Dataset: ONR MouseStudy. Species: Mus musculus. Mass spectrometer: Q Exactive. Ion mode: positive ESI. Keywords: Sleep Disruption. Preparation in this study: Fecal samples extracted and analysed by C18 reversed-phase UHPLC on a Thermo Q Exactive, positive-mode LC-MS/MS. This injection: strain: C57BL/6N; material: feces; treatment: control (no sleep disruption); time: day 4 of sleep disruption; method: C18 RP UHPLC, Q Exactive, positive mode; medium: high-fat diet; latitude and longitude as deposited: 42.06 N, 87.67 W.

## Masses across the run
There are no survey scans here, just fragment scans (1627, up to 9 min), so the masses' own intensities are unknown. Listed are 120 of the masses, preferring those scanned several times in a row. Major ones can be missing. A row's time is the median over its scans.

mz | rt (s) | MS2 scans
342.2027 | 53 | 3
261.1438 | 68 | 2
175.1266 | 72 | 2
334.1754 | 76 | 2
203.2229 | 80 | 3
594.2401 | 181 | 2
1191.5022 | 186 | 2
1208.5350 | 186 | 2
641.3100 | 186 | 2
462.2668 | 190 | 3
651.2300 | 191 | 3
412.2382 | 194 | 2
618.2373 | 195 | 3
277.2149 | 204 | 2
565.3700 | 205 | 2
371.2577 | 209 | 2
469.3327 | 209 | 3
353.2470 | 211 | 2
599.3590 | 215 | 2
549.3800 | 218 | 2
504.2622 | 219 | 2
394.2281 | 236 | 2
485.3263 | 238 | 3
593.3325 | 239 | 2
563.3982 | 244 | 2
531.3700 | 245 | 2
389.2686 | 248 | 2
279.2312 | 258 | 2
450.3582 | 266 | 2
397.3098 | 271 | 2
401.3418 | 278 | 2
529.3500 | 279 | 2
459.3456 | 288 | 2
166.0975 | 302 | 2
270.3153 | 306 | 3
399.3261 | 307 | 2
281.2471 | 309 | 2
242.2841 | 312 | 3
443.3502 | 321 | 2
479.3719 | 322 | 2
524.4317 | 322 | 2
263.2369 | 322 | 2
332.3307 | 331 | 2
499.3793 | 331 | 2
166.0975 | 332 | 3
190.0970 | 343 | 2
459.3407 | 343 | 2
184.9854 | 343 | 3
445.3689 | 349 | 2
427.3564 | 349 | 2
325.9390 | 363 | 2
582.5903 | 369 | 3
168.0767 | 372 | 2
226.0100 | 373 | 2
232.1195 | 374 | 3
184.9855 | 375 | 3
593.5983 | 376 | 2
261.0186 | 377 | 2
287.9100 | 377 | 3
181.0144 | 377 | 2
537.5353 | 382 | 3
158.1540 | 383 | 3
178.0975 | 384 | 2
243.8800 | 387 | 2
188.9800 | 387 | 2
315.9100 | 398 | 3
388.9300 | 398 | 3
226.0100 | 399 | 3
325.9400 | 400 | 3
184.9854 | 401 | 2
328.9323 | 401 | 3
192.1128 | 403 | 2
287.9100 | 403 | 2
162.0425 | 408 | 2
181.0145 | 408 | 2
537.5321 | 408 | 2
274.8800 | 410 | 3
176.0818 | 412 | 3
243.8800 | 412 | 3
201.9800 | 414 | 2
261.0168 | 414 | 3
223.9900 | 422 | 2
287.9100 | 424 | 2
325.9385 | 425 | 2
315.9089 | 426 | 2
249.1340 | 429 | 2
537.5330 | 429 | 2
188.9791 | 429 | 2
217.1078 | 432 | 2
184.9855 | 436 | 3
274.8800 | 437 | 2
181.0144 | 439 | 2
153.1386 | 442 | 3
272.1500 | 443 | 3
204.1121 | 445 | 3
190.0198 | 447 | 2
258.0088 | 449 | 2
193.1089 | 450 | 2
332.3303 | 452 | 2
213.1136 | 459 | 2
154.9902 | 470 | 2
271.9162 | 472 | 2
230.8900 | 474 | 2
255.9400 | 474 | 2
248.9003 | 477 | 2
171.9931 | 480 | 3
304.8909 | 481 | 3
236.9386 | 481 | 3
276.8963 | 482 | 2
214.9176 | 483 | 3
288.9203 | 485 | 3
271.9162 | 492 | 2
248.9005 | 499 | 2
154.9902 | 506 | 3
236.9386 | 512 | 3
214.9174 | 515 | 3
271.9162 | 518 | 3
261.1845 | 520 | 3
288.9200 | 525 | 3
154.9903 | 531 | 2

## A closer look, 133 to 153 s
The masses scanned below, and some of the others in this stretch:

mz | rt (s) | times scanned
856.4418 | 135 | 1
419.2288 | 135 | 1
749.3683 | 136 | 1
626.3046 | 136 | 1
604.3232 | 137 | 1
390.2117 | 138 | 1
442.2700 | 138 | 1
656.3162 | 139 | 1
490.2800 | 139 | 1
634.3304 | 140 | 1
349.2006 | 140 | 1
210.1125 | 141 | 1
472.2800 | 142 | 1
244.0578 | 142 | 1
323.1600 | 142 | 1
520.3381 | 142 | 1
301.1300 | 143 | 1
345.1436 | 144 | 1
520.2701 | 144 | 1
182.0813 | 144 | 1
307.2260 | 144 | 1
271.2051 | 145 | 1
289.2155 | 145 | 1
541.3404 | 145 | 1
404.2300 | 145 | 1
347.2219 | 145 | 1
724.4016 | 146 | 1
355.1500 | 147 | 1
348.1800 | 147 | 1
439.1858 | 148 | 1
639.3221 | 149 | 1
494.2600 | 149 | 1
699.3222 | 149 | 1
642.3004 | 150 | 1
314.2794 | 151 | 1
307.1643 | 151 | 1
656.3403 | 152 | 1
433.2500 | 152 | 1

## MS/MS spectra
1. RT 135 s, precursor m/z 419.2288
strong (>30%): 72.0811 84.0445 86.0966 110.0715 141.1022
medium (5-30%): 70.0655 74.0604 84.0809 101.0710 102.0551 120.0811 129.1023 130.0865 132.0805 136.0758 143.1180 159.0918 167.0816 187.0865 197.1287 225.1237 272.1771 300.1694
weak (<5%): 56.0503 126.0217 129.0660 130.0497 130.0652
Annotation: Tentative composition C21H31N4O5+.
Fragment ions: 70.0655: C4H8N+; 72.0811: C4H10N+; 74.0604: C3H8NO+; 84.0445: C4H6NO+; 84.0809: C5H10N+; 86.0966: C5H12N+; 101.0710: C4H9N2O+; 102.0551: C4H8NO2+; 110.0715: C5H8N3+; 120.0811: C8H10N+; 129.1023: C6H13N2O+; 130.0865: C6H12NO2+; 132.0805: C9H10N+; 136.0758: C8H10NO+; 141.1022: C7H13N2O+; 143.1180: C7H15N2O+; 159.0918: C10H11N2+; 167.0816: C8H11N2O2+; 187.0865: C11H11N2O+; 197.1287: C10H17N2O2+; 225.1237: C11H17N2O3+ (C10H14N2O2 lost); 300.1694: C17H22N3O2+ (C4H9NO3 lost)

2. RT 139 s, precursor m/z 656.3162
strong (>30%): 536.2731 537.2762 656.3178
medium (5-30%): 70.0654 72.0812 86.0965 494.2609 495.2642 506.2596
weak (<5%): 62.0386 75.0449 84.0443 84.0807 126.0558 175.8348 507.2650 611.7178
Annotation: Mass differences fit C6H10O5 to 494.2609. By mass alone: 86.0965 C5H12N+, 72.0812 C4H10N+, 70.0654 C4H8N+. Commonly read as 70.0654 (proline immonium), though other structures fit.

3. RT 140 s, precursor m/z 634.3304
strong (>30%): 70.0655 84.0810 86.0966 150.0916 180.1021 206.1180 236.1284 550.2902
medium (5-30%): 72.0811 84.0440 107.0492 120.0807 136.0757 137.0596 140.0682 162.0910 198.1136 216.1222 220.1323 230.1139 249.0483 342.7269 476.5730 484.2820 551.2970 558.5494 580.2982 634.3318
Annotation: Mass differences fit 3 H2O to 580.2982. By mass alone: 120.0807 C8H10N+, 86.0966 C5H12N+, 84.0810 C5H10N+, 84.0440 C4H6NO+, 72.0811 C4H10N+, 70.0655 C4H8N+. Commonly read as 86.0966 (leucine or isoleucine immonium), 84.0810 (lysine or pipecolate immonium), 70.0655 (proline immonium), though other structures fit.

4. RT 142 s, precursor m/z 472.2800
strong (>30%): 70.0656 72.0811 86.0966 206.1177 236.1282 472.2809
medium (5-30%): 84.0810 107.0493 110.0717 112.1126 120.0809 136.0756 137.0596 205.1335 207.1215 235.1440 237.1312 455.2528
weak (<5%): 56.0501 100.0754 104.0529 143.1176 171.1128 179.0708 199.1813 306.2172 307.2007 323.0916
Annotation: Ion C26H38N3O5+, likely [M+H]+ of C26H37N3O5; structure open. This scan alone may not settle the call.
Structure candidates for C26H37N3O5 [M+H]+, most likely first: COc1cc(CCC(=O)NCCCN(CCCCN)C(=O)CCc2ccc(O)cc2)ccc1O (in silico): 11%; COc1cc(CCC(=O)N(CCCCN)CCCNC(=O)CCc2ccc(O)cc2)ccc1O (in silico): 4%; something else: 85%
Fragment ions: 56.0501: C3H6N+; 70.0656: C4H8N+; 72.0811: C4H10N+; 84.0810: C5H10N+; 86.0966: C5H12N+; 100.0754: C5H10NO+; 107.0493: C7H7O+; 110.0717: C5H8N3+; 112.1126: C7H14N+; 120.0809: C8H10N+; 136.0756: C8H10NO+; 137.0596: C8H9O2+; 143.1176: C7H15N2O+; 171.1128: C8H15N2O2+; 179.0708: C10H11O3+; 199.1813: C11H23N2O+; 205.1335: C12H17N2O+; 206.1177: C12H16NO2+; 235.1440: C13H19N2O2+; 236.1282: C13H18NO3+; 455.2528: C26H35N2O5+ (NH3 lost); 472.2809: precursor

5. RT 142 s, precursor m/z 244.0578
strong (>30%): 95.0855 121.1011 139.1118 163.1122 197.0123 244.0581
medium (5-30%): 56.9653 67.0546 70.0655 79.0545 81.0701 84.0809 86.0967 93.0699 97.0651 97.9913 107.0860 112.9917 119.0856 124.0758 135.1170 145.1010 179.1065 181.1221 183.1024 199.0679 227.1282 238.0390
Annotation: Ion formula C11H11NNaO4+; adduct and structure open. This ion alone may not settle the call. Much of the strong signal is not assigned to this ion.

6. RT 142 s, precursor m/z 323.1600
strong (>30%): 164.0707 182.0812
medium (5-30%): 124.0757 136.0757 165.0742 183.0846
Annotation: Tentative composition C16H23N2O5+.
Fragment ions: 124.0757: C7H10NO+ (C9H13NO4 lost); 136.0757: C8H10NO+ (C8H13NO4 lost); 164.0707: C9H10NO2+ (C7H13NO3 lost); 182.0812: C9H12NO3+ (C7H11NO2 lost)

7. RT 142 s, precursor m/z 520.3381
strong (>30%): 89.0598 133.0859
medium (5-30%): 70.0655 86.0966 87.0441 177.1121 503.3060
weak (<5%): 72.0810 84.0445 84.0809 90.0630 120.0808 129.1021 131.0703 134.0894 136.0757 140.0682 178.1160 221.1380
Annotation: Formula candidates: C28H46N3O6+ 0.19. By mass alone: 89.0598 C4H9O2+, 87.0441 C4H7O2+, 86.0966 C5H12N+, 70.0655 C4H8N+. Commonly read as 89.0598 (polyethylene glycol unit), though other structures fit.

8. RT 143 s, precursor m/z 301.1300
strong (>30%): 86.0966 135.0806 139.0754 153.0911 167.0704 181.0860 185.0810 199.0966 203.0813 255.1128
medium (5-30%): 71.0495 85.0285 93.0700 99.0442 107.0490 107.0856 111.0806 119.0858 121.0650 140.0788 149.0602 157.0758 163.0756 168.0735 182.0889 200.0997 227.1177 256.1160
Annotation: Formula candidates: C15H17N4O3+ 0.38. By mass alone: 157.0758 C10H9N2+, 119.0858 C9H11+, 107.0856 C8H11+, 93.0700 C7H9+, 86.0966 C5H12N+, 85.0285 C4H5O2+. Commonly read as 86.0966 (leucine or isoleucine immonium), though other structures fit.

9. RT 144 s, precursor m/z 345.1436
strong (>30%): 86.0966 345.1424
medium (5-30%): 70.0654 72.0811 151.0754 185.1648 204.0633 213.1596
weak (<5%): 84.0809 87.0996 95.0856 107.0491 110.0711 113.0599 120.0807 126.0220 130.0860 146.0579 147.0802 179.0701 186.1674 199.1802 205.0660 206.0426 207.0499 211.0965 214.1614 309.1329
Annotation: By mass alone: 120.0807 C8H10N+, 86.0966 C5H12N+, 84.0809 C5H10N+, 72.0811 C4H10N+, 70.0654 C4H8N+. Commonly read as 86.0966 (leucine or isoleucine immonium), though other structures fit.

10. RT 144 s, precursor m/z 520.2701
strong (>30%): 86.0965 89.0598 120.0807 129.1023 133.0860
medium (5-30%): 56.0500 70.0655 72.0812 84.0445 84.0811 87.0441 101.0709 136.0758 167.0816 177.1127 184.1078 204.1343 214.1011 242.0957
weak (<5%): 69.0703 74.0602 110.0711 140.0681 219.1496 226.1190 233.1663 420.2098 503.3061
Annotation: By mass alone: 120.0807 C8H10N+, 101.0709 C4H9N2O+, 89.0598 C4H9O2+, 87.0441 C4H7O2+, 86.0965 C5H12N+, 84.0811 C5H10N+, 84.0445 C4H6NO+, 72.0812 C4H10N+, 70.0655 C4H8N+, 56.0500 C3H6N+. Commonly read as 120.0807 (phenylalanine immonium), 89.0598 (polyethylene glycol unit), 86.0965 (leucine or isoleucine immonium), though other structures fit.

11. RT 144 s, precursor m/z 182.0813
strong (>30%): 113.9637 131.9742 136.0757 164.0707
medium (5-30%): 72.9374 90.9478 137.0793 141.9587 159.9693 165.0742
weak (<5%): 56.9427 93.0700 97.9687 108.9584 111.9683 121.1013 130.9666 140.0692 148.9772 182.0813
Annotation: Tentative composition C9H12NO3+. Much of the strong signal is not assigned to this ion.

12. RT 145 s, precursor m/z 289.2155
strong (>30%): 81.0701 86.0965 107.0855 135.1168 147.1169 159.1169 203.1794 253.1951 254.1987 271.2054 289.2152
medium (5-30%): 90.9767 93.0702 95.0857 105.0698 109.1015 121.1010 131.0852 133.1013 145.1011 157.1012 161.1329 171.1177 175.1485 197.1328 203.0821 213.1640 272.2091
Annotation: Mass differences fit H2O to 271.2054, 2 H2O to 253.1951. By mass alone: 171.1177 C13H15+, 161.1329 C12H17+, 159.1169 C12H15+, 157.1012 C12H13+, 147.1169 C11H15+, 145.1011 C11H13+, 135.1168 C10H15+, 133.1013 C10H13+, 131.0852 C10H11+, 121.1010 C9H13+, 109.1015 C8H13+, 107.0855 C8H11+, 105.0698 C8H9+, 95.0857 C7H11+, 93.0702 C7H9+, 86.0965 C5H12N+, 81.0701 C6H9+. Commonly read as 86.0965 (leucine or isoleucine immonium), though other structures fit.

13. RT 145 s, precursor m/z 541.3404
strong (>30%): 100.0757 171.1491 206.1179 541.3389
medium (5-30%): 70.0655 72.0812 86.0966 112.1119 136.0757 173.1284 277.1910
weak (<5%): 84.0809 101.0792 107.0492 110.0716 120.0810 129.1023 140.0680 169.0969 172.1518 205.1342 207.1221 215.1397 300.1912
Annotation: Tentative composition C30H45N4O5+.
Structure candidates for C30H44N4O5 [M+H]+, most likely first: CC(=O)NCCCNCCCCN(CCCNC(=O)CCc1ccc(O)cc1)C(=O)CCc1ccc(O)cc1 (in silico): 11%; something else: 89%
Fragment ions: 70.0655: C4H8N+; 72.0812: C4H10N+; 86.0966: C5H12N+; 100.0757: C5H10NO+; 112.1119: C7H14N+; 136.0757: C8H10NO+; 171.1491: C9H19N2O+; 173.1284: C8H17N2O2+; 206.1179: C12H16NO2+; 277.1910: C16H25N2O2+; 541.3389: precursor

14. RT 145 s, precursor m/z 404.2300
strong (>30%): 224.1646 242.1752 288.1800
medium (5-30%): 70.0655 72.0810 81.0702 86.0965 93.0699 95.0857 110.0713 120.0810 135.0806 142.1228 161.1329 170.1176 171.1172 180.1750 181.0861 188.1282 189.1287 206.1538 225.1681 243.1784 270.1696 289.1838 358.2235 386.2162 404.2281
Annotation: Ion C19H34NO8+, likely [M+H]+ of C19H33NO8; structure open.
Fragment ions: 70.0655: C4H8N+; 72.0810: C4H10N+; 81.0702: C6H9+; 86.0965: C5H12N+; 93.0699: C7H9+; 95.0857: C7H11+; 120.0810: C8H10N+; 135.0806: C9H11O+; 142.1228: C8H16NO+; 161.1329: C12H17+; 170.1176: C9H16NO2+; 171.1172: C13H15+; 180.1750: C12H22N+; 181.0861: C10H13O3+; 188.1282: C9H18NO3+; 206.1538: C13H20NO+ (C6H14O7 lost); 224.1646: C13H22NO2+ (C6H12O6 lost); 242.1752: C13H24NO3+ (C6H10O5 lost); 270.1696: C14H24NO4+ (C5H10O4 lost); 288.1800: C14H26NO5+ (C5H8O3 lost); 358.2235: C18H32NO6+ (CH2O2 lost); 386.2162: C19H32NO7+ (H2O lost); 404.2281: precursor

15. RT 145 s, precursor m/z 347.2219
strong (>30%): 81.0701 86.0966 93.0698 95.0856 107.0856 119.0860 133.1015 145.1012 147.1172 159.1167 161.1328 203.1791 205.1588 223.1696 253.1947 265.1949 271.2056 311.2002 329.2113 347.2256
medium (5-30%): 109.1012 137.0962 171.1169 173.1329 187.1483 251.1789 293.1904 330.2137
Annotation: Mass differences fit H2O to 329.2113, 2 H2O to 311.2002, 3 H2O to 293.1904. By mass alone: 173.1329 C13H17+, 171.1169 C13H15+, 161.1328 C12H17+, 159.1167 C12H15+, 147.1172 C11H15+, 145.1012 C11H13+, 133.1015 C10H13+, 119.0860 C9H11+, 109.1012 C8H13+, 107.0856 C8H11+, 95.0856 C7H11+, 93.0698 C7H9+, 86.0966 C5H12N+, 81.0701 C6H9+. Commonly read as 86.0966 (leucine or isoleucine immonium), though other structures fit.

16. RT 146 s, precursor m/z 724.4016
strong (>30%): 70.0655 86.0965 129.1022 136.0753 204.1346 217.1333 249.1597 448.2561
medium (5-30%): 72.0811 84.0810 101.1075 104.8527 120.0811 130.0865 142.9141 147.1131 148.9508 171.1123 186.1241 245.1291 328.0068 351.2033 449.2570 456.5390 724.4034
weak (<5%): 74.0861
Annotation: By mass alone: 120.0811 C8H10N+, 101.1075 C5H13N2+, 86.0965 C5H12N+, 84.0810 C5H10N+, 72.0811 C4H10N+, 70.0655 C4H8N+. Commonly read as 86.0965 (leucine or isoleucine immonium), 84.0810 (lysine or pipecolate immonium), 70.0655 (proline immonium), though other structures fit.

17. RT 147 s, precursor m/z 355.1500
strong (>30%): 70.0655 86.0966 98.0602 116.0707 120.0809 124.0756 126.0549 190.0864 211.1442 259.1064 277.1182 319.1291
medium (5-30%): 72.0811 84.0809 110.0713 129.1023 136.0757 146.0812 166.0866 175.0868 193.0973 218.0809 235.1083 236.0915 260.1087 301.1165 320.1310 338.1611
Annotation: Ion C16H23N2O7+, likely [M+H]+ of C16H22N2O7; structure open.
Fragment ions: 70.0655: C4H8N+; 72.0811: C4H10N+; 84.0809: C5H10N+; 86.0966: C5H12N+; 98.0602: C5H8NO+; 116.0707: C5H10NO2+; 120.0809: C8H10N+; 124.0756: C7H10NO+; 126.0549: C6H8NO2+; 129.1023: C6H13N2O+; 136.0757: C8H10NO+; 146.0812: C6H12NO3+; 166.0866: C9H12NO2+ (C7H11NO5 lost); 175.0868: C10H11N2O+ (C6H12O6 lost); 190.0864: C11H12NO2+ (C5H11NO5 lost); 193.0973: C10H13N2O2+ (C6H10O5 lost); 211.1442: C11H19N2O2+ (C5H4O5 lost); 218.0809: C12H12NO3+ (C4H11NO4 lost); 235.1083: C12H15N2O3+ (C4H8O4 lost); 236.0915: C12H14NO4+ (C4H9NO3 lost); 259.1064: C14H15N2O3+; 277.1182: C14H17N2O4+ (C2H6O3 lost); 319.1291: C16H19N2O5+ (2 H2O lost)

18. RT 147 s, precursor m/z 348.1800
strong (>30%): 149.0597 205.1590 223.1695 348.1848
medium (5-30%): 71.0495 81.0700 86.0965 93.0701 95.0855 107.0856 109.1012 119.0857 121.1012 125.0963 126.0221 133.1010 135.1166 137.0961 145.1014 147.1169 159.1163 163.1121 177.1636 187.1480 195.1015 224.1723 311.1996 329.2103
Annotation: Tentative composition C19H26NO5+. This spectrum alone may not be enough to confirm it.
Fragment ions: 71.0495: C4H7O+; 81.0700: C6H9+; 86.0965: C5H12N+; 93.0701: C7H9+; 95.0855: C7H11+; 107.0856: C8H11+; 109.1012: C8H13+; 119.0857: C9H11+; 121.1012: C9H13+; 125.0963: C8H13O+; 133.1010: C10H13+; 135.1166: C10H15+; 137.0961: C9H13O+; 145.1014: C11H13+; 147.1169: C11H15+; 149.0597: C9H9O2+ (C10H17NO3 lost); 159.1163: C12H15+ (C7H11NO5 lost); 163.1121: C11H15O+ (C8H11NO4 lost); 177.1636: C13H21+ (C6H5NO5 lost); 187.1480: C14H19+ (C5H7NO5 lost); 195.1015: C11H15O3+ (C8H11NO2 lost); 205.1590: C14H21O+ (C5H5NO4 lost); 223.1695: C14H23O2+ (C5H3NO3 lost); 348.1848: precursor

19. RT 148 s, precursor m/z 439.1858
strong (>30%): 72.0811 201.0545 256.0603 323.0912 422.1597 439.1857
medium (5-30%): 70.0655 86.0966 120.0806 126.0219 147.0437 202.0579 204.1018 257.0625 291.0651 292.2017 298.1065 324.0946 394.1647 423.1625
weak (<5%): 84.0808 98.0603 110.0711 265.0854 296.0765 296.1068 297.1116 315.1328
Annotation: Ion C24H27N2O6+, likely [M+H]+ of C24H26N2O6; structure open.
Fragment ions: 70.0655: C4H8N+; 72.0811: C4H10N+; 84.0808: C5H10N+; 86.0966: C5H12N+; 98.0603: C5H8NO+; 120.0806: C8H10N+; 147.0437: C9H7O2+; 201.0545: C12H9O3+; 204.1018: C12H14NO2+; 256.0603: C14H10NO4+ (C10H17NO2 lost); 265.0854: C17H13O3+ (C7H14N2O3 lost); 291.0651: C18H11O4+ (C6H16N2O2 lost); 297.1116: C18H17O4+ (C6H10N2O2 lost); 298.1065: C17H16NO4+ (C7H11NO2 lost); 323.0912: C19H15O5+ (C5H12N2O lost); 394.1647: C23H24NO5+ (CH3NO lost); 422.1597: C24H24NO6+ (NH3 lost); 439.1857: precursor

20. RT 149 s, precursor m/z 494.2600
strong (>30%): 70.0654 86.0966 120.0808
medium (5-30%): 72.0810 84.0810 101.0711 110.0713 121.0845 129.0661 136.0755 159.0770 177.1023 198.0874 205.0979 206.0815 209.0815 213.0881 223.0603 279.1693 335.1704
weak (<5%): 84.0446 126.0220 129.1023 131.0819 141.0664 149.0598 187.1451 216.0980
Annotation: Tentative composition C23H36N5O7+.
Fragment ions: 70.0654: C4H8N+; 72.0810: C4H10N+; 84.0446: C4H6NO+; 84.0810: C5H10N+; 86.0966: C5H12N+; 101.0711: C4H9N2O+; 110.0713: C5H8N3+; 120.0808: C8H10N+; 129.0661: C5H9N2O2+; 131.0819: C5H11N2O2+; 136.0755: C8H10NO+; 141.0664: C6H9N2O2+; 159.0770: C6H11N2O3+; 177.1023: C10H13N2O+; 187.1451: C9H19N2O2+; 198.0874: C8H12N3O3+; 205.0979: C11H13N2O2+; 206.0815: C11H12NO3+; 213.0881: C9H13N2O4+; 216.0980: C8H14N3O4+; 335.1704: C16H23N4O4+ (C7H13NO3 lost)

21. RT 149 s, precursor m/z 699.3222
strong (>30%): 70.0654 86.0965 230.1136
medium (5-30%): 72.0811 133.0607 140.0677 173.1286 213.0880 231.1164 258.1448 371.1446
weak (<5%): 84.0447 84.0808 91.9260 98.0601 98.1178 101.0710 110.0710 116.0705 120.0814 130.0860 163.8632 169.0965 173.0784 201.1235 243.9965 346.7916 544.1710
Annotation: By mass alone: 86.0965 C5H12N+, 72.0811 C4H10N+, 70.0654 C4H8N+. Commonly read as 86.0965 (leucine or isoleucine immonium), 70.0654 (proline immonium), though other structures fit.

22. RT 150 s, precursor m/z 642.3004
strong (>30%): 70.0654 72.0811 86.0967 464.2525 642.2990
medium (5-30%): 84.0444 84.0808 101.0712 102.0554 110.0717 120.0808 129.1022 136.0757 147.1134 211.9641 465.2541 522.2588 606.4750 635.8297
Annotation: By mass alone: 120.0808 C8H10N+, 102.0554 C4H8NO2+, 101.0712 C4H9N2O+, 86.0967 C5H12N+, 84.0808 C5H10N+, 84.0444 C4H6NO+, 72.0811 C4H10N+, 70.0654 C4H8N+. Commonly read as 120.0808 (phenylalanine immonium), 86.0967 (leucine or isoleucine immonium), 84.0808 (lysine or pipecolate immonium), though other structures fit.

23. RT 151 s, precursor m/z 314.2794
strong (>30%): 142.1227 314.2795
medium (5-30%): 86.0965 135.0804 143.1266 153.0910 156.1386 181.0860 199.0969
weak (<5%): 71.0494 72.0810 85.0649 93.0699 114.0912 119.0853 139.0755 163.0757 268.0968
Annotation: Formula candidates: C17H36N3O2+ 0.72. The first would be C17H35N3O2 as [M+H]+. Assuming C17H36N3O2+: assigned ions: 163.0757 C10H11O2+, 156.1386 C9H18NO+, 153.0910 C9H13O2+, 142.1227 C8H16NO+, 139.0755 C8H11O2+, 135.0804 C9H11O+, 86.0965 C5H12N+.

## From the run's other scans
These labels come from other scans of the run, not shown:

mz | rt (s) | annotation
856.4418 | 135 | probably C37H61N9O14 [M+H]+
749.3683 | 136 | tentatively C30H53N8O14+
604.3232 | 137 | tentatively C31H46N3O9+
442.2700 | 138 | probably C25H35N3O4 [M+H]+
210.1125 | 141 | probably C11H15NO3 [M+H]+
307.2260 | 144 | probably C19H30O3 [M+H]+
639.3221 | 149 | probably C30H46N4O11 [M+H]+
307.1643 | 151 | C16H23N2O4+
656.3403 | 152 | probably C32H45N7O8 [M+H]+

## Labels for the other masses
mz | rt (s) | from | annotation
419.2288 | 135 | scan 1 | tentatively C21H31N4O5+
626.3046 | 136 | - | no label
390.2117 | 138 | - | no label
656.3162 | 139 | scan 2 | no label
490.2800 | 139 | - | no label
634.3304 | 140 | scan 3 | no label
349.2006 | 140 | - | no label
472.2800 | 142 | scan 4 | probably C26H37N3O5 [M+H]+
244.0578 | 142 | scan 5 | probably C11H11NNaO4+ (the spectrum may be mixed)
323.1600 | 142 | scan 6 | tentatively C16H23N2O5+
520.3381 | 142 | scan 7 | no label
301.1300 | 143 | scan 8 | no label
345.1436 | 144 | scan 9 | no label
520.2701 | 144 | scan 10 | no label
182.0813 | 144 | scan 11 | tentatively C9H12NO3+ (the spectrum may be mixed)
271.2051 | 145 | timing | probably [M+H-2H2O]+ of the molecule that gives 307.2260 (C19H30O3)
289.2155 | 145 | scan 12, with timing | probably [M+H-H2O]+ of the molecule that gives 307.2260 (C19H30O3)
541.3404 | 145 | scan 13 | tentatively C30H45N4O5+
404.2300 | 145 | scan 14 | probably C19H33NO8 [M+H]+
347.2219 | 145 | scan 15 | no label
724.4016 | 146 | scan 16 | no label
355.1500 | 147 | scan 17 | probably C16H22N2O7 [M+H]+
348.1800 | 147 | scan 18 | tentatively C19H26NO5+
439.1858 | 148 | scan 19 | probably C24H26N2O6 [M+H]+
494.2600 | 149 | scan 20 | tentatively C23H36N5O7+
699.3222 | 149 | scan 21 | no label
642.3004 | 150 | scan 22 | no label
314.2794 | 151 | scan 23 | no label
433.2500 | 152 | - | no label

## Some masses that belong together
- At 144 s, 3 masses probably come from one molecule, C19H30O3: 307.2260 [M+H]+, 289.2155 [M+H-H2O]+ and 271.2051 [M+H-2H2O]+.